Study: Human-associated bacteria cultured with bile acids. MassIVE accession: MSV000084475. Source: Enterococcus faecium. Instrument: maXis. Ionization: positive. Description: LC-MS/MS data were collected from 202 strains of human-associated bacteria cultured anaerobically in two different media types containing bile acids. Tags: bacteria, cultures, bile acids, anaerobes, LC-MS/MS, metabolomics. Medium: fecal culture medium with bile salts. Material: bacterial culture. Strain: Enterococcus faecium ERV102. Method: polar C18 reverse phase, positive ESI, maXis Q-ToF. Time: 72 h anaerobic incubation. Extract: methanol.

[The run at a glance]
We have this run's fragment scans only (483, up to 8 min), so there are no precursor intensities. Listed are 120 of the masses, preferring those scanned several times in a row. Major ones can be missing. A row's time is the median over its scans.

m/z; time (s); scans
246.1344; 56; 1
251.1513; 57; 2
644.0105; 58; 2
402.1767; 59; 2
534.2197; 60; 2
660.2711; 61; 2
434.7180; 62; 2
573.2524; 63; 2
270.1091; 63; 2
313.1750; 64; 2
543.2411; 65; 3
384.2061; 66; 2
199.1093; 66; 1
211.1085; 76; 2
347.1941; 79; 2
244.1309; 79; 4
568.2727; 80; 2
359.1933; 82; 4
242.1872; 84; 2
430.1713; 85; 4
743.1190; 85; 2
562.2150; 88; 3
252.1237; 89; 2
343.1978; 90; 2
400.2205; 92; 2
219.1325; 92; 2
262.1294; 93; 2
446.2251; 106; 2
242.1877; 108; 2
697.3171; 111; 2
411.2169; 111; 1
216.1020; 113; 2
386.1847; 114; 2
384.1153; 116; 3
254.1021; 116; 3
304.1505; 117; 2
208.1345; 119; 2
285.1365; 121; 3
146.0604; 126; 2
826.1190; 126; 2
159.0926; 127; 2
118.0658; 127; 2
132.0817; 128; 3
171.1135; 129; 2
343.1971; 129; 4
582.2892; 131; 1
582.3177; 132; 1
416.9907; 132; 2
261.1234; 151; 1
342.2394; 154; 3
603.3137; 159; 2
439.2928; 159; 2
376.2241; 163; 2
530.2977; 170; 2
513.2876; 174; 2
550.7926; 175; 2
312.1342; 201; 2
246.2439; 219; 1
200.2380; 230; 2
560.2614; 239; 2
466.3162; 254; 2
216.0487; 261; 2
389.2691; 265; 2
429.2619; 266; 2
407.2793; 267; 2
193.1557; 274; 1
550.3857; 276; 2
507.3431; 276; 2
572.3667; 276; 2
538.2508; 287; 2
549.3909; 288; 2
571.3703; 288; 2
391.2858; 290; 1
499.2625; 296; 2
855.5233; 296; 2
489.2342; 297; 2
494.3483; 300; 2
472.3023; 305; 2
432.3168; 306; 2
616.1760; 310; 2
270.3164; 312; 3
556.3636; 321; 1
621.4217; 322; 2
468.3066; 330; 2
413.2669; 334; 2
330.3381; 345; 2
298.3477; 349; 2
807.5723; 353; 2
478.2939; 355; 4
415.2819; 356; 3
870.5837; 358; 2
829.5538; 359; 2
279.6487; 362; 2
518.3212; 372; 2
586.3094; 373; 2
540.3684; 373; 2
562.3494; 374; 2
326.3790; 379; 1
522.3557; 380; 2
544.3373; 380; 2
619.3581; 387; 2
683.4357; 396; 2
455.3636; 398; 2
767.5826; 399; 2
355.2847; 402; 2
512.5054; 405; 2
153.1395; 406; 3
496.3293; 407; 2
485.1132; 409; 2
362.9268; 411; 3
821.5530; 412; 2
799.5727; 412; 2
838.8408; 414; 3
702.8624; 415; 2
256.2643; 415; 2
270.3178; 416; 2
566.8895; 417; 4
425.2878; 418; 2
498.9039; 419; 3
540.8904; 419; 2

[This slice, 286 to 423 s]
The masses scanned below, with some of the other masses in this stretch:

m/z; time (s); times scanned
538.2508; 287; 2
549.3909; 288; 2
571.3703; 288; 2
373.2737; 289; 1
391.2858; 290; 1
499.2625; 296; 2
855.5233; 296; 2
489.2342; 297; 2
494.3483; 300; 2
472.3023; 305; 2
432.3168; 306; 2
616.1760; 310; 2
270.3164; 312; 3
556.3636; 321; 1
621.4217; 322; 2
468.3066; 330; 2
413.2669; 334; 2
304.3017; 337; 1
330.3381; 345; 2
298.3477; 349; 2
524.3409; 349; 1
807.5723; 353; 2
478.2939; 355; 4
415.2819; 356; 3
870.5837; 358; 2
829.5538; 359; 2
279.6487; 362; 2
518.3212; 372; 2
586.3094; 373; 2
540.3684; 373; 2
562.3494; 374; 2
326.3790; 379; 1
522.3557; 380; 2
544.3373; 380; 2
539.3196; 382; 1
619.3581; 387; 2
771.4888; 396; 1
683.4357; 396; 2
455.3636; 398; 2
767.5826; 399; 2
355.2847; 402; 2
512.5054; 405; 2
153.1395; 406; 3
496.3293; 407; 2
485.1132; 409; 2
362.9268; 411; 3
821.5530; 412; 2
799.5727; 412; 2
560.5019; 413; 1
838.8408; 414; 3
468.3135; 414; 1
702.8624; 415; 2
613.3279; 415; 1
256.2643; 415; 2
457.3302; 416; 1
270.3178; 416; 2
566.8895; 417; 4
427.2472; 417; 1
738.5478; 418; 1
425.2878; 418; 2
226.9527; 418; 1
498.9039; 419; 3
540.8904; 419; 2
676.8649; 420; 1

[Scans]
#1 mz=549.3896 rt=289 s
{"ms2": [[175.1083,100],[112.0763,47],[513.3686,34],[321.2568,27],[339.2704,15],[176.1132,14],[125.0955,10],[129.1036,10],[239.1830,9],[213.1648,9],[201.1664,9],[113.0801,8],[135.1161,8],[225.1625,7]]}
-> Likely formula C31H52N2O6 ([M+H]+, ion C31H53N2O6+). Class: Steroids and steroid derivatives.
Structure candidates for C31H52N2O6 [M+H]+, most likely first:
- CC(=O)NC(CCCNC(=O)CCC(C)C1CCC2C3CCC4CC(O)CCC4(C)C3CC(O)C12C)C(=O)O 11%
- CC(=O)NC(CCCNC(=O)CCC(C)C1CCC2C3C(O)CC4CC(O)CCC4(C)C3CCC12C)C(=O)O 8%
- CC(=O)NCCCC(NC(=O)CCC(C)C1CCC2C3CCC4CC(O)CCC4(C)C3CC(O)C12C)C(=O)O (in silico) 6%
- CC(=O)NCCCC(NC(=O)CCC(C)C1CCC2C3C(O)CC4CC(O)CCC4(C)C3CCC12C)C(=O)O (in silico) 5%
- CC(=O)NC(CCCNC(=O)CCC(C)C1CCC2C3CC(O)C4CC(O)CCC4(C)C3CCC12C)C(=O)O 4%
- other 66%
Annotated peaks:
- 112.0763 C6H10NO+
- 125.0955 C8H13O+
- 129.1036 C6H13N2O+
- 175.1083 C7H15N2O3+
- 213.1648 C16H21+
- 321.2568 C19H33N2O2+
- 339.2704 C24H35O+
- 513.3686 C31H49N2O4+ (loss of 2 H2O)

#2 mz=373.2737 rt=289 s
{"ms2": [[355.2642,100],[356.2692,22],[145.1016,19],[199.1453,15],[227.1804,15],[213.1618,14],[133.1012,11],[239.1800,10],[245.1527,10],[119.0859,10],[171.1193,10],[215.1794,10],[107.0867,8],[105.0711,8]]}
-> The ion is C24H37O3+.
Annotated peaks:
- 105.0711 C8H9+
- 107.0867 C8H11+
- 119.0859 C9H11+
- 133.1012 C10H13+
- 145.1016 C11H13+
- 215.1794 C16H23+ (loss of C8H14O3)
- 227.1804 C17H23+ (loss of C7H14O3)
- 239.1800 C18H23+ (loss of C6H14O3)
- 355.2642 C24H35O2+ (loss of H2O)

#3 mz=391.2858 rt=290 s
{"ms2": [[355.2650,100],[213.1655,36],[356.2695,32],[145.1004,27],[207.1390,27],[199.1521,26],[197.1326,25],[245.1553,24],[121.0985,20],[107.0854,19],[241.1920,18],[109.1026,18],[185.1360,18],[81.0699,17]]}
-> Likely formula C24H40O5 ([M+H-H2O]+, ion C24H39O4+).
Structure candidates, most likely first:
- 3alpha,12alpha-Dihydroxy-5beta-chol-8-en-24-oic Acid, CC(CCC(=O)O)C1CCC2C3=C(CC(O)C21C)C1(C)CCC(O)CC1CC3 as [M+H]+ 16%
- cholic acid, CC(CCC(=O)O)C1CCC2C3C(O)CC4CC(O)CCC4(C)C3CC(O)C12C as [M+H-H2O]+ 10%
- avicholic acid, CC(CCC(=O)O)C1C(O)CC2C3C(O)CC4CC(O)CCC4(C)C3CCC21C as [M+H-H2O]+ 3%
- other 71%
Annotated peaks:
- 81.0699 C6H9+
- 107.0854 C8H11+
- 109.1026 C8H13+
- 197.1326 C15H17+
- 207.1390 C13H19O2+ (loss of C11H20O2)
- 213.1655 C16H21+ (loss of C8H18O4)
- 245.1553 C16H21O2+ (loss of C8H18O2)
- 355.2650 C24H35O2+ (loss of 2 H2O)

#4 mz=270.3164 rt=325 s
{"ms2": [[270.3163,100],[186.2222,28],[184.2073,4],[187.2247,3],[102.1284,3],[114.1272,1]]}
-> The ion is C18H40N+.
Annotated peaks:
- 102.1284 C6H16N+ (loss of C12H24)
- 184.2073 C12H26N+ (loss of C6H14)
- 186.2222 C12H28N+ (loss of C6H12)
- 270.3163 C18H40N+ precursor

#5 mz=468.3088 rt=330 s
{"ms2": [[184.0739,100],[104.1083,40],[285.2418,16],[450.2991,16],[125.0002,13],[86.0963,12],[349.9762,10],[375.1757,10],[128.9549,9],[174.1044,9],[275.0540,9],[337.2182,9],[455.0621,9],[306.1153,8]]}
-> lysophosphatidylcholine; LPC 14:0; C22H46NO7P; [M+H]+. The spectrum gives chain length, not branching or attachment site.
Annotated peaks:
- 86.0963 C5H12N+
- 104.1083 C5H14NO+
- 125.0002 C2H6O4P+
- 184.0739 C5H15NO4P+
- 285.2418 C17H33O3+ (loss of C5H14NO4P)
- 450.2991 C22H45NO6P+ (loss of H2O)

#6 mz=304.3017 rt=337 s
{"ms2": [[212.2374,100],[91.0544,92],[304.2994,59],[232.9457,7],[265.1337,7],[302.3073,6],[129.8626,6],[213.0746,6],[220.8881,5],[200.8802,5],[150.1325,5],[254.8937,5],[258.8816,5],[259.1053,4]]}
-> The ion is C21H38N+.
Annotated peaks:
- 91.0544 C7H7+
- 212.2374 C14H30N+ (loss of C7H8)
- 304.2994 C21H38N+ precursor

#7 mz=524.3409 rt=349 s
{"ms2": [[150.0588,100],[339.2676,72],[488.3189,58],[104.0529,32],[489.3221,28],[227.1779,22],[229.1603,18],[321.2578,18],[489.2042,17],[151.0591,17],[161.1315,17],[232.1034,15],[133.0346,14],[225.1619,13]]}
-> Tentative: Met-DCA (C29H49NO5S, [M+H]+), OC1CC2C(CCC3CC(O)CCC32C)C2CCC(C(C)CCC(=O)NC(CCSC)C(=O)O)C12C, or a close isomer.
Annotated peaks:
- 104.0529 C4H10NS+
- 150.0588 C5H12NO2S+
- 151.0591 C9H11S+
- 229.1603 C16H21O+
- 339.2676 C24H35O+
- 488.3189 C29H46NO3S+ (loss of 2 H2O)

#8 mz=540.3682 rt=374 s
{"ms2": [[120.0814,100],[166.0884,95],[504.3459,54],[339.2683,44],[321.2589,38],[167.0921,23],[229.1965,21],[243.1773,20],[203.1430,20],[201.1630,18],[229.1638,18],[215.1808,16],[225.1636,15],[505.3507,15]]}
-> Neutral formula C33H49NO5 ([M+H]+); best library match Phe-DCA, SMILES CC(CCC(=O)NC(Cc1ccccc1)C(=O)O)C1CCC2C3CCC4CC(O)CCC4(C)C3CC(O)C12C. The spectrum does not separate it from Phe-HDCA (CC(CCC(=O)NC(Cc1ccccc1)C(=O)O)C1CCC2C3CC(O)C4CC(O)CCC4(C)C3CCC12C).
Annotated peaks:
- 120.0814 C8H10N+
- 203.1430 C14H19O+
- 215.1808 C16H23+
- 225.1636 C17H21+
- 229.1965 C17H25+
- 321.2589 C24H33+
- 339.2683 C24H35O+
- 504.3459 C33H46NO3+ (loss of 2 H2O)

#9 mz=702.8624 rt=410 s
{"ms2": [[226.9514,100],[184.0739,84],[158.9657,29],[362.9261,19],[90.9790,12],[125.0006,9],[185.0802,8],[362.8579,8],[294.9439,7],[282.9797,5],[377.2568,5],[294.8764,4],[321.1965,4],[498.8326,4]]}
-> Likely salt cluster ion. A better scan would help confirm this.

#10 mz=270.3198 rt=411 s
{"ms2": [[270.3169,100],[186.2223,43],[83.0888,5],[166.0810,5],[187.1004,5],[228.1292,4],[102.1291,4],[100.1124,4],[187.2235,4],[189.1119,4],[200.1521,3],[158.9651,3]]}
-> No confident formula. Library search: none.

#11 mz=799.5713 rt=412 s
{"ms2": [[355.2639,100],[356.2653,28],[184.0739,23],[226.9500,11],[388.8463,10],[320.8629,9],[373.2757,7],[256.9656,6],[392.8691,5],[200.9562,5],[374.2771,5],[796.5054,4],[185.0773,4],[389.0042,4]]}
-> Tentative composition C48H79O9+. A better scan would help confirm this.
Structure candidates for C48H78O9 [M+H]+, most likely first:
- CC(CCC(=O)OC1CCC2(C)C(C1)CC(O)C1C2CC(O)C2(C)C(C(C)CCC(=O)O)CCC12)C1CCC2C3C(O)CC4CC(O)CCC4(C)C3CC(O)C12C 14%
- other 86%
Annotated peaks:
- 355.2639 C24H35O2+
- 373.2757 C24H37O3+

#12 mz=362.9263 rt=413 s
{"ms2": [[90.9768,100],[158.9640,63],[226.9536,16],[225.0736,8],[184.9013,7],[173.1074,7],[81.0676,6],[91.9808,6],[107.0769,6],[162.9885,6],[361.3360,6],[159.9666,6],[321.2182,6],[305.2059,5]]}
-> Likely salt cluster ion.

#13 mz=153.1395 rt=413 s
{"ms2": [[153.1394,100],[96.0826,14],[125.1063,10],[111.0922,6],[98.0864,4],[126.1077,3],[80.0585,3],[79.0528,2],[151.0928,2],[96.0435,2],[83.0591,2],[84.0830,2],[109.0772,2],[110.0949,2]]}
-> Tentative composition C9H17N2+. A better scan would help confirm this.

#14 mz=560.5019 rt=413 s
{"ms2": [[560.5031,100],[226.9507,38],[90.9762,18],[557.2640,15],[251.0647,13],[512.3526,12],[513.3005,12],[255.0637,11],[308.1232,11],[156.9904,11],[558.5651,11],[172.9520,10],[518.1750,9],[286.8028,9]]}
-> The ion is C34H67NNaO3+. This ion alone may not settle the call.

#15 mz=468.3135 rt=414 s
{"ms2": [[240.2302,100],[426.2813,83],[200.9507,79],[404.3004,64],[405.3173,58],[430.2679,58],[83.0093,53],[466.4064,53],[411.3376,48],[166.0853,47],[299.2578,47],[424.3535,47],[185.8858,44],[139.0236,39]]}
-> Tentative composition C29H42NO4+. A better scan would help confirm this. Some main peaks are unassigned, so the spectrum may be mixed.

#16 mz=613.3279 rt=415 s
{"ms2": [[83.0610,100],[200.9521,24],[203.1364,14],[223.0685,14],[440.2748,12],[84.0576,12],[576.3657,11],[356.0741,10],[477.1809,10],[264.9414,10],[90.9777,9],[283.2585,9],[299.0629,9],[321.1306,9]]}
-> Tentative composition C34H37N12+. A better scan would help confirm this.
Annotated peaks:
- 83.0610 C4H7N2+

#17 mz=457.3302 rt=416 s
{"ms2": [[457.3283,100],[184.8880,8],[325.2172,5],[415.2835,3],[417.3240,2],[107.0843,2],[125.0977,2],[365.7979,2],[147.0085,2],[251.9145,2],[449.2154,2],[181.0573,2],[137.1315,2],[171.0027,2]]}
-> Tentative composition C27H46NaO4+. This ion alone may not settle the call.

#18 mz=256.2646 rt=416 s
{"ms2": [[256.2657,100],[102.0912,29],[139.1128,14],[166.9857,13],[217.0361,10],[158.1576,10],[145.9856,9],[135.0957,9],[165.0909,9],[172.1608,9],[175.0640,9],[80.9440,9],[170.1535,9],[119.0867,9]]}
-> The ion is C16H34NO+. A better scan would help confirm this.

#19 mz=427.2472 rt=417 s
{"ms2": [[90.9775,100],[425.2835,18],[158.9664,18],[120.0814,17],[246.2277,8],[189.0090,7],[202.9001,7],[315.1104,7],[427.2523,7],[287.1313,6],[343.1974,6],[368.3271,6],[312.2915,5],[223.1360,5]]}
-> Small ions: 120.0814 C8H10N+. No confident formula. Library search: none.

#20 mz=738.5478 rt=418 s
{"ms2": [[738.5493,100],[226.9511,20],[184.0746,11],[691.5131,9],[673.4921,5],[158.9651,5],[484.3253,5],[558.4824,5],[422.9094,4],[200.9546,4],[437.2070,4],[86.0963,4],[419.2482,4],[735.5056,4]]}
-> Tentative composition C42H77NO7P+. A better scan would help confirm this.

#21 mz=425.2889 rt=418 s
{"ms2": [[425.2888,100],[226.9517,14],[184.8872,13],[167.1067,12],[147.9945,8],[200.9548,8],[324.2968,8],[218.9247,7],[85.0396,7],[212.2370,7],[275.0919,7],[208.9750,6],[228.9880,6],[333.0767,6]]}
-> Tentative composition C22H42NaO6+. A better scan would help confirm this.

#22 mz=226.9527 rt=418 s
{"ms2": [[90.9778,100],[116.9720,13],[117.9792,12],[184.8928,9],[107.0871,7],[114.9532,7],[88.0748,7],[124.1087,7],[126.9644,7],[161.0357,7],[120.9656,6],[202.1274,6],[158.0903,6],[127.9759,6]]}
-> Likely salt cluster ion. A better scan would help confirm this.

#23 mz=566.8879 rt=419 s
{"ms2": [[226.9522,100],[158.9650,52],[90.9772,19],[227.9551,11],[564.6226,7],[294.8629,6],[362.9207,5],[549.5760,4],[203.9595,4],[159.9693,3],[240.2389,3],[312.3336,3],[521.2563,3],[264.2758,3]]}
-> Likely salt cluster ion.

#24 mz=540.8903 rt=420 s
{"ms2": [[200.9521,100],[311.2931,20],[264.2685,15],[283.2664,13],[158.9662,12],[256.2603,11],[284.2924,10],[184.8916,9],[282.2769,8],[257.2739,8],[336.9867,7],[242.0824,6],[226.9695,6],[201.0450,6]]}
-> Likely inorganic or metal-containing ion. A better scan would help confirm this.

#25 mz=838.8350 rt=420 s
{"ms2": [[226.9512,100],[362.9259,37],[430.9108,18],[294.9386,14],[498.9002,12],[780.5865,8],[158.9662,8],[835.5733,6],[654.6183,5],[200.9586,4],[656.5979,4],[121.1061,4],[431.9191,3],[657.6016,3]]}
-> Likely salt cluster ion.

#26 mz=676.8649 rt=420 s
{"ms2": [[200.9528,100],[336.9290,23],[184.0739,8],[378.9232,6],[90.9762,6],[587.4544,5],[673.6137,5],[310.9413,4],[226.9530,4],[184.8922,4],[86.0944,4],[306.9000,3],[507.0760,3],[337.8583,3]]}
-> Likely inorganic or metal-containing ion. A better scan would help confirm this.

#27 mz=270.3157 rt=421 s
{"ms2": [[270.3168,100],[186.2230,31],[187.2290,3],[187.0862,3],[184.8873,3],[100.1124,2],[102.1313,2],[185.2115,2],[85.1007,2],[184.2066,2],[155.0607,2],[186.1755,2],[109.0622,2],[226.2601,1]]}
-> The ion is C18H40N+. A better scan would help confirm this.
Annotated peaks:
- 85.1007 C6H13+ (loss of C12H27N)
- 100.1124 C6H14N+ (loss of C12H26)
- 184.2066 C12H26N+ (loss of C6H14)
- 186.2230 C12H28N+ (loss of C6H12)
- 270.3168 C18H40N+ precursor

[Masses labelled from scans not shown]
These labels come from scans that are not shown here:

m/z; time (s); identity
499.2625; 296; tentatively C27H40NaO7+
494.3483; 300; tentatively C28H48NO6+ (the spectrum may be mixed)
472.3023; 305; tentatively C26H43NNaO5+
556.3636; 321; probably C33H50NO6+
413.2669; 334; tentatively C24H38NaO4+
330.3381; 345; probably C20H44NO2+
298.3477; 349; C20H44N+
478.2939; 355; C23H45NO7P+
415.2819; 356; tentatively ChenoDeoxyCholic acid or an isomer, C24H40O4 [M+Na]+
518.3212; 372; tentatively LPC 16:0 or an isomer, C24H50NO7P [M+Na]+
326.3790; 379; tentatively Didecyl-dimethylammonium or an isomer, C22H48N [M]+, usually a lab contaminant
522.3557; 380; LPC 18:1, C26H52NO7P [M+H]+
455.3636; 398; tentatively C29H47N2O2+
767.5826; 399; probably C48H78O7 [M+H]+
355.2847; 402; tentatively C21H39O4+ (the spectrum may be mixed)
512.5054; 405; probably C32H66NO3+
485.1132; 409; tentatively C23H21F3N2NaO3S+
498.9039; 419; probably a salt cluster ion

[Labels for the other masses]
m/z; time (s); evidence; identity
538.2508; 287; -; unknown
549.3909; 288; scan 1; probably C31H52N2O6 [M+H]+
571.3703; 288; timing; probably [M+Na]+ of the molecule that gives 549.3909 (C31H52N2O6)
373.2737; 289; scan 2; C24H37O3+
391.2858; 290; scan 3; probably C24H40O5 [M+H-H2O]+
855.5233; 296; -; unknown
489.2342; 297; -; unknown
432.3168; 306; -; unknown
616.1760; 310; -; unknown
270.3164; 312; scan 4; C18H40N+
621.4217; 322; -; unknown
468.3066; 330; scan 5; LPC 14:0, C22H46NO7P [M+H]+
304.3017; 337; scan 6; C21H38N+
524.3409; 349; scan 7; tentatively Met-DCA or an isomer, C29H49NO5S [M+H]+
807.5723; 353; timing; probably [2M+Na]+ of the molecule that gives 415.2819 (tentatively ChenoDeoxyCholic acid or an isomer)
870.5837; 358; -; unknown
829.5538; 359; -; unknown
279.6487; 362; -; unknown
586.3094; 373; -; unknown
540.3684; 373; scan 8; putatively Phe-DCA or an isomer, C33H49NO5 [M+H]+
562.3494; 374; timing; probably [M+Na]+ of the molecule that gives 540.3684 (putatively Phe-DCA or an isomer)
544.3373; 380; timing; probably [M+Na]+ of the molecule that gives 522.3557 (LPC 18:1)
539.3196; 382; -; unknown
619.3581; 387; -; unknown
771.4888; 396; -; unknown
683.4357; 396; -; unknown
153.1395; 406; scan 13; tentatively C9H17N2+
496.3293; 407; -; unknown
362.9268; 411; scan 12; probably a salt cluster ion
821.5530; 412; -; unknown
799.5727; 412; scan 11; tentatively C48H79O9+
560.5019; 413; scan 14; probably C34H67NNaO3+
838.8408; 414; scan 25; probably a salt cluster ion
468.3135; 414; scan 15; tentatively C29H42NO4+ (the spectrum may be mixed)
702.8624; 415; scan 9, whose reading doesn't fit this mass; unknown
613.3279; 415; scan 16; tentatively C34H37N12+
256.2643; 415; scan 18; probably C16H34NO+
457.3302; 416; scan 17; tentatively C27H46NaO4+
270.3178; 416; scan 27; probably C18H40N+
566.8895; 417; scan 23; probably a salt cluster ion
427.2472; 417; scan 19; unknown
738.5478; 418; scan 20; tentatively C42H77NO7P+
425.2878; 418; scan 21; tentatively C22H42NaO6+
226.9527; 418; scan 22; probably a salt cluster ion
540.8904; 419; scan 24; probably an inorganic or metal-containing ion
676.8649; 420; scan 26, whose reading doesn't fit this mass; unknown

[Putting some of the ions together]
- At 288 s, 2 masses probably come from one molecule, C31H52N2O6: 549.3909 [M+H]+ and 571.3703 [M+Na]+.
- At 356 s, 2 masses probably come from one molecule, tentatively ChenoDeoxyCholic acid or an isomer (C24H40O4): 415.2819 [M+Na]+ and 807.5723 [2M+Na]+.
- At 373 s, 2 masses probably come from one molecule, putatively Phe-DCA or an isomer (C33H49NO5): 540.3684 [M+H]+ and 562.3494 [M+Na]+.
- At 380 s, 2 masses probably come from one molecule, LPC 18:1 (C26H52NO7P): 522.3557 [M+H]+ and 544.3373 [M+Na]+.